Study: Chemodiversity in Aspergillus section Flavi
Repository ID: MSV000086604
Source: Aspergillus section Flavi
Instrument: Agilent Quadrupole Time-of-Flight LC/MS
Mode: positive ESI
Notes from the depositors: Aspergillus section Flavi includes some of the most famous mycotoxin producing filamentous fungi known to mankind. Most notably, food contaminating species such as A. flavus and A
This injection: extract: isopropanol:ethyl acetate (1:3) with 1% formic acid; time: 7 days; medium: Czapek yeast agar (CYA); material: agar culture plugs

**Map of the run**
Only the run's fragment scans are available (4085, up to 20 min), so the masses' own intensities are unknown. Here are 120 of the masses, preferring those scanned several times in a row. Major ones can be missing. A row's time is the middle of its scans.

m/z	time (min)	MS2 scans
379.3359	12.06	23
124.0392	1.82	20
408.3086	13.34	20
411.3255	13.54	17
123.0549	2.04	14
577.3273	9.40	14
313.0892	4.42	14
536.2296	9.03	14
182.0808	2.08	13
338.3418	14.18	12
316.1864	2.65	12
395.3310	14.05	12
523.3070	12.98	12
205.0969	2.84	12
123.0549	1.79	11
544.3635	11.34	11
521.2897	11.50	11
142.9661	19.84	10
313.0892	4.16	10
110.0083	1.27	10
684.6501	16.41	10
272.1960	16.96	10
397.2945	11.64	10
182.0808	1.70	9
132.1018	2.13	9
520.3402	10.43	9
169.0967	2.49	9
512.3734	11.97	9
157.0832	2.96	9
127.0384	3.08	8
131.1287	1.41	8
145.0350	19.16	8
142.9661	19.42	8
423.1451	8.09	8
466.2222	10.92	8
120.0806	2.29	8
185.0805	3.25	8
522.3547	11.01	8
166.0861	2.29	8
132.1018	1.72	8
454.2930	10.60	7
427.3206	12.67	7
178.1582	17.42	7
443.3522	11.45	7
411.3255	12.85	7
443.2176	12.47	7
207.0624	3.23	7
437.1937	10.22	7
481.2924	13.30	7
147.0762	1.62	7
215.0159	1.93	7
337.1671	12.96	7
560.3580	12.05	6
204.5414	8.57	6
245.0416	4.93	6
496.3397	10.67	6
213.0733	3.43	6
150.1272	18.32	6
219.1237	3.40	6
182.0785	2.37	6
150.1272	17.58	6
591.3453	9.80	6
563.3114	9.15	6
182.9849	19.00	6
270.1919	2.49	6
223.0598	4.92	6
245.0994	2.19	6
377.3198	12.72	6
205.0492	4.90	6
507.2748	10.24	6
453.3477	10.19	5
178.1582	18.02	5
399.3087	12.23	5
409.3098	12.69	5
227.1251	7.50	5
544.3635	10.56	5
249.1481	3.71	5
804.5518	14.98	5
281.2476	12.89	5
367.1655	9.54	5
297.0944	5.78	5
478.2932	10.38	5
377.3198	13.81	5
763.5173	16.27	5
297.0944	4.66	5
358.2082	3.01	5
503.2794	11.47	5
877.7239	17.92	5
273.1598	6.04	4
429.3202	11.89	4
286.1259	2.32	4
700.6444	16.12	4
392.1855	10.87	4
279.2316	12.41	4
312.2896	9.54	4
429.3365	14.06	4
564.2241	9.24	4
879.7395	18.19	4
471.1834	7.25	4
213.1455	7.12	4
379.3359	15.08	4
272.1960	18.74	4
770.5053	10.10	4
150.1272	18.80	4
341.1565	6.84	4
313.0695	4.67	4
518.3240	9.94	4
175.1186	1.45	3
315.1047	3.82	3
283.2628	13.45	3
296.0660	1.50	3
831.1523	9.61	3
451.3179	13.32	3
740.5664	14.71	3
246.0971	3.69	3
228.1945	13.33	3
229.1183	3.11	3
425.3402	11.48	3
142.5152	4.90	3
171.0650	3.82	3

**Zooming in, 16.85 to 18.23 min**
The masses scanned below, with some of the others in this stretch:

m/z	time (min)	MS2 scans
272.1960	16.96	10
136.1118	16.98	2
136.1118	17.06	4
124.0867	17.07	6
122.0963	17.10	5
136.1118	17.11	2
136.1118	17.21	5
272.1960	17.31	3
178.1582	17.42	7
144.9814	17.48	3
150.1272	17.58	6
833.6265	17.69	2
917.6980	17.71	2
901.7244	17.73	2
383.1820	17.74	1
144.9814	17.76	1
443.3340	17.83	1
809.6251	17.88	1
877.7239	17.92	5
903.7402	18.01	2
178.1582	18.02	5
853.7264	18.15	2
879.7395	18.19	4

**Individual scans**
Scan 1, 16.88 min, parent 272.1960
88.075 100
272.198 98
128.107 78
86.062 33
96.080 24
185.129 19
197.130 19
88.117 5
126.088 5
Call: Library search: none. No confident formula. Fragments with one fitting formula: 128.107 C7H14NO+, 96.080 C6H10N+, 88.075 C4H10NO+.

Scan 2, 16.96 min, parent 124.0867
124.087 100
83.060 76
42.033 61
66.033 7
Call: Ion formula C6H10N3+; adduct and structure open.
Assigned peaks: 124.087 precursor; 83.060 C4H7N2+; 42.033 C2H4N+

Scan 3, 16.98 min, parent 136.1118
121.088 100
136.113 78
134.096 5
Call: Ion formula C9H14N+; adduct and structure open.
Assigned peaks: 136.113 precursor; 121.088 C8H11N+•

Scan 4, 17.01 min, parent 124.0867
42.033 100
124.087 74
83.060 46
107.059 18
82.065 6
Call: Ion formula C6H10N3+; adduct and structure open.
Assigned peaks: 124.087 precursor; 83.060 C4H7N2+; 82.065 C5H8N+; 42.033 C2H4N+

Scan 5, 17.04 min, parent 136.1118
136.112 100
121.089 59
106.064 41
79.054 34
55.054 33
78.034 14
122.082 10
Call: Ion formula C9H14N+; adduct and structure open.
Assigned peaks: 136.112 precursor; 121.089 C8H11N+•; 79.054 C6H7+; 78.034 C5H4N+; 55.054 C4H7+

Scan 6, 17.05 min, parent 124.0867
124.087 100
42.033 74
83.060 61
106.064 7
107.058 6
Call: Ion formula C6H10N3+; adduct and structure open.
Assigned peaks: 124.087 precursor; 83.060 C4H7N2+; 42.033 C2H4N+

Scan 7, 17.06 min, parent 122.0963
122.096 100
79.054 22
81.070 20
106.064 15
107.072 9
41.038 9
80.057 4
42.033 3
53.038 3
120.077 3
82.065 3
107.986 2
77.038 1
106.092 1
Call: Ion formula C8H12N+; adduct and structure open. Class: Pyridines and derivatives.
Assigned peaks: 122.096 precursor; 107.072 C7H9N+•; 82.065 C5H8N+; 81.070 C6H9+; 79.054 C6H7+; 77.038 C6H5+; 53.038 C4H5+; 41.038 C3H5+

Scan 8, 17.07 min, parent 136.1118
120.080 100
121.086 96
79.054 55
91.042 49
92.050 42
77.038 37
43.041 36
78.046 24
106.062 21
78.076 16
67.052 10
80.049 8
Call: Ion formula C9H14N+; adduct and structure open.
Assigned peaks: 120.080 C8H10N+; 92.050 C6H6N+; 80.049 C5H6N+; 79.054 C6H7+; 78.046 C6H6+•; 77.038 C6H5+

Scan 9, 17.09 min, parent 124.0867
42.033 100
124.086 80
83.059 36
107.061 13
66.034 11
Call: Ion formula C6H10N3+; adduct and structure open.
Assigned peaks: 124.086 precursor; 107.061 C6H7N2+; 83.059 C4H7N2+; 66.034 C4H4N+; 42.033 C2H4N+

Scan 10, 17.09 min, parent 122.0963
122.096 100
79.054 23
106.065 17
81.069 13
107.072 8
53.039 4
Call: Ion formula C8H12N+; adduct and structure open. Class: Pyridines and derivatives.
Assigned peaks: 122.096 precursor; 107.072 C7H9N+•; 106.065 C7H8N+; 81.069 C6H9+; 79.054 C6H7+; 53.039 C4H5+

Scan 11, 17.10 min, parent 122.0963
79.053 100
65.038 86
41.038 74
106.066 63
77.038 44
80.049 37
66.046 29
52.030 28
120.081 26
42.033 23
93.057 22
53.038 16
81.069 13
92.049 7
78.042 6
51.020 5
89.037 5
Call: C8H12N+; most likely C8H11N as [M+H]+. No structure assigned. Class: Pyridines and derivatives.
Assigned peaks: 106.066 C7H8N+; 93.057 C6H7N+•; 92.049 C6H6N+; 81.069 C6H9+; 80.049 C5H6N+; 79.053 C6H7+; 77.038 C6H5+; 65.038 C5H5+; 53.038 C4H5+; 42.033 C2H4N+; 41.038 C3H5+
Candidates for C8H11N [M+H]+, with the chance of each: 2,4,6-Trimethylpyridine, Cc1cc(C)nc(C)c1 (28%); 2,3,6-trimethylpyridine, Cc1ccc(C)c(C)n1 (6%); 2,3,5-Trimethylpyridine, Cc1cnc(C)c(C)c1 (4%); none of these (62%)

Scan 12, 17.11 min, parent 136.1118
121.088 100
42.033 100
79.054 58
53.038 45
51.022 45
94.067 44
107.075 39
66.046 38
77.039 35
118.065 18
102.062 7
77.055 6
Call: Ion formula C9H14N+; adduct and structure open.
Assigned peaks: 121.088 C8H11N+•; 79.054 C6H7+; 77.039 C6H5+; 53.038 C4H5+; 51.022 C4H3+; 42.033 C2H4N+

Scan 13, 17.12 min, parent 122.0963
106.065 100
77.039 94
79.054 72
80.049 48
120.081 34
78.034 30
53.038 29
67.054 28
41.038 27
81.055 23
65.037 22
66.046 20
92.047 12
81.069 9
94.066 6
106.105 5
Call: C8H12N+; most likely C8H11N as [M+H]+. No structure assigned.
Assigned peaks: 106.065 C7H8N+; 94.066 C6H8N+; 81.069 C6H9+; 80.049 C5H6N+; 79.054 C6H7+; 78.034 C5H4N+; 77.039 C6H5+; 67.054 C5H7+; 53.038 C4H5+; 41.038 C3H5+
Candidates for C8H11N [M+H]+, with the chance of each: 2,4,6-Trimethylpyridine, Cc1cc(C)nc(C)c1 (28%); 2,3,6-trimethylpyridine, Cc1ccc(C)c(C)n1 (6%); 2,3,5-Trimethylpyridine, Cc1cnc(C)c(C)c1 (4%); none of these (62%)

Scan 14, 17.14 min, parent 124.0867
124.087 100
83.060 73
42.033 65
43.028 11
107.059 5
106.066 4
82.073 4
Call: Ion formula C6H10N3+; adduct and structure open.
Assigned peaks: 124.087 precursor; 83.060 C4H7N2+; 42.033 C2H4N+

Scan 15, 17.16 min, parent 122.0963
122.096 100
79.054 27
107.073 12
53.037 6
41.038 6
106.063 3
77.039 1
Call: C8H12N+; most likely C8H11N as [M+H]+. No structure assigned.
Assigned peaks: 122.096 precursor; 107.073 C7H9N+•; 79.054 C6H7+; 77.039 C6H5+; 41.038 C3H5+
Candidates for C8H11N [M+H]+, with the chance of each: 2,4,6-Trimethylpyridine, Cc1cc(C)nc(C)c1 (48%); 2,3,6-trimethylpyridine, Cc1ccc(C)c(C)n1 (6%); none of these (46%)

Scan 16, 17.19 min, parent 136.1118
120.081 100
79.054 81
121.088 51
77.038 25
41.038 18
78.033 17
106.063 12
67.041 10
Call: Ion formula C9H14N+; adduct and structure open.
Assigned peaks: 121.088 C8H11N+•; 120.081 C8H10N+; 79.054 C6H7+; 78.033 C5H4N+; 77.038 C6H5+; 41.038 C3H5+

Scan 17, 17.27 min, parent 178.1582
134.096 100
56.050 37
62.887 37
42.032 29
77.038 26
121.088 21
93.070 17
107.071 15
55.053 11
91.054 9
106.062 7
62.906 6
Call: C12H20N+; most likely C12H19N as [M+H]+. No structure assigned.
Assigned peaks: 134.096 C9H12N+; 121.088 C8H11N+•; 93.070 C7H9+; 91.054 C7H7+; 77.038 C6H5+; 56.050 C3H6N+

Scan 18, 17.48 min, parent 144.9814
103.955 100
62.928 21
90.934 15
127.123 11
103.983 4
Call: Likely inorganic or metal-containing ion.

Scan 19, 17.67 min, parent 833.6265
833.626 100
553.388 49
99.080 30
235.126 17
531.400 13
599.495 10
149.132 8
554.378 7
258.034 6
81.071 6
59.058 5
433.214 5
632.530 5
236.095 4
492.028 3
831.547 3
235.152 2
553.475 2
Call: Tentative composition C51H86NaO7+. A better scan would help confirm this.
Assigned peaks: 833.626 precursor; 553.388 C35H53O5+; 531.400 C31H56NaO5+; 149.132 C11H17+; 99.080 C6H11O+
Candidates for C51H86O7 [M+Na]+, with the chance of each: CCC=CCC1C(O)CCC1CC(=O)OCC(COC(=O)CCCCCCCC=CCC=CCCCCC)OC(=O)CCCCCCCC=CCC=CCCCCC (16%); CCC=CCC1C(O)CCC1CC(=O)OC(COC(=O)CCCCCCCC=CCC=CCCCCC)COC(=O)CCCCCCCC=CCC=CCCCCC (6%); none of these (78%)

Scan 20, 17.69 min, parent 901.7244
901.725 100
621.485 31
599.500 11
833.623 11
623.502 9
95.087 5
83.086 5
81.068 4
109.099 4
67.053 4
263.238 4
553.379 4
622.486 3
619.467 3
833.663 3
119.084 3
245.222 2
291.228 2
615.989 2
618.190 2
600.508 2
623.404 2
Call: Tentative composition C57H98NaO6+.
Assigned peaks: 901.725 precursor; 623.502 C41H67O4+; 619.467 C39H64NaO4+; 291.228 C17H32NaO2+; 83.086 C6H11+

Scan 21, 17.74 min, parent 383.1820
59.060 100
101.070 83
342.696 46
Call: Tentative composition C21H28NaO5+. A better scan would help confirm this. Much of the strong signal is not assigned to this ion.

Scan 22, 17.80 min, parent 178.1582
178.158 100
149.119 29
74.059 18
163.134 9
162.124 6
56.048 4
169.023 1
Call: Tentative composition C12H20N+. A better scan would help confirm this.

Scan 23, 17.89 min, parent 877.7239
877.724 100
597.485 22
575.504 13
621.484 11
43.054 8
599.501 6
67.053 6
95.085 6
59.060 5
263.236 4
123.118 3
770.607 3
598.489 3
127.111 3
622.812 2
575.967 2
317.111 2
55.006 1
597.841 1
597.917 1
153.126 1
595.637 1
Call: Tentative composition C55H98NaO6+.
Assigned peaks: 877.724 precursor; 621.484 C39H66NaO4+; 595.637 C40H83O2+; 575.504 C37H67O4+; 263.236 C18H31O+; 153.126 C10H17O+; 127.111 C8H15O+; 95.085 C7H11+; 67.053 C5H7+; 43.054 C3H7+

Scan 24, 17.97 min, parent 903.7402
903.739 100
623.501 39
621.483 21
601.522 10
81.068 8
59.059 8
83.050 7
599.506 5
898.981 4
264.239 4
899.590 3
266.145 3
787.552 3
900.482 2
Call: Tentative composition C59H99O6+. A better scan would help confirm this.

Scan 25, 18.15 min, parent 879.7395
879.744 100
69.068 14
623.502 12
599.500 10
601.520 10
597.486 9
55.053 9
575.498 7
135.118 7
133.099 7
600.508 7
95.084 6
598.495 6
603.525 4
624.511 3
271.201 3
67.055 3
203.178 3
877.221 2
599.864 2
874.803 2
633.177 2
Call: Tentative composition C55H100NaO6+.
Assigned peaks: 879.744 precursor; 623.502 C39H68NaO4+; 598.495 C39H66O4+•; 575.498 C35H68NaO4+; 203.178 C15H23+; 67.055 C5H7+

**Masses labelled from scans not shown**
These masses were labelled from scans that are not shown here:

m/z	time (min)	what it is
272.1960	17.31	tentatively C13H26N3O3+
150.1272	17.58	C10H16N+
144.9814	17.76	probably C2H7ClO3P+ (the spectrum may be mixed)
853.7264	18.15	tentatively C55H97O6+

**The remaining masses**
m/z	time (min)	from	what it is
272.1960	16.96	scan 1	unassigned
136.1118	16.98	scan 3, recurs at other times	C9H14N+ (perhaps background, or a peak's tail)
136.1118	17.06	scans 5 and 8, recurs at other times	C9H14N+ (perhaps background, or a peak's tail)
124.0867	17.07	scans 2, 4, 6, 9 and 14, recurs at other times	C6H10N3+ (perhaps background, or a peak's tail)
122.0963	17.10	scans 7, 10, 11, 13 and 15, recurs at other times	probably C8H11N [M+H]+ (perhaps background, or a peak's tail)
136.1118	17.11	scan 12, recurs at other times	C9H14N+ (perhaps background, or a peak's tail)
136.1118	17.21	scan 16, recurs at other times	C9H14N+ (perhaps background, or a peak's tail)
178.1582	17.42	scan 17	probably C12H19N [M+H]+
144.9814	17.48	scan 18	probably an inorganic or metal-containing ion
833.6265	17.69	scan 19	tentatively C51H86NaO7+
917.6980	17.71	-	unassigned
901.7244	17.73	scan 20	tentatively C57H98NaO6+
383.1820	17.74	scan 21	tentatively C21H28NaO5+ (the spectrum may be mixed)
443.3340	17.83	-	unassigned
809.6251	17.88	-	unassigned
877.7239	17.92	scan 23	tentatively C55H98NaO6+
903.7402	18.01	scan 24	tentatively C59H99O6+
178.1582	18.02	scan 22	tentatively C12H20N+
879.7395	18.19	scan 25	tentatively C55H100NaO6+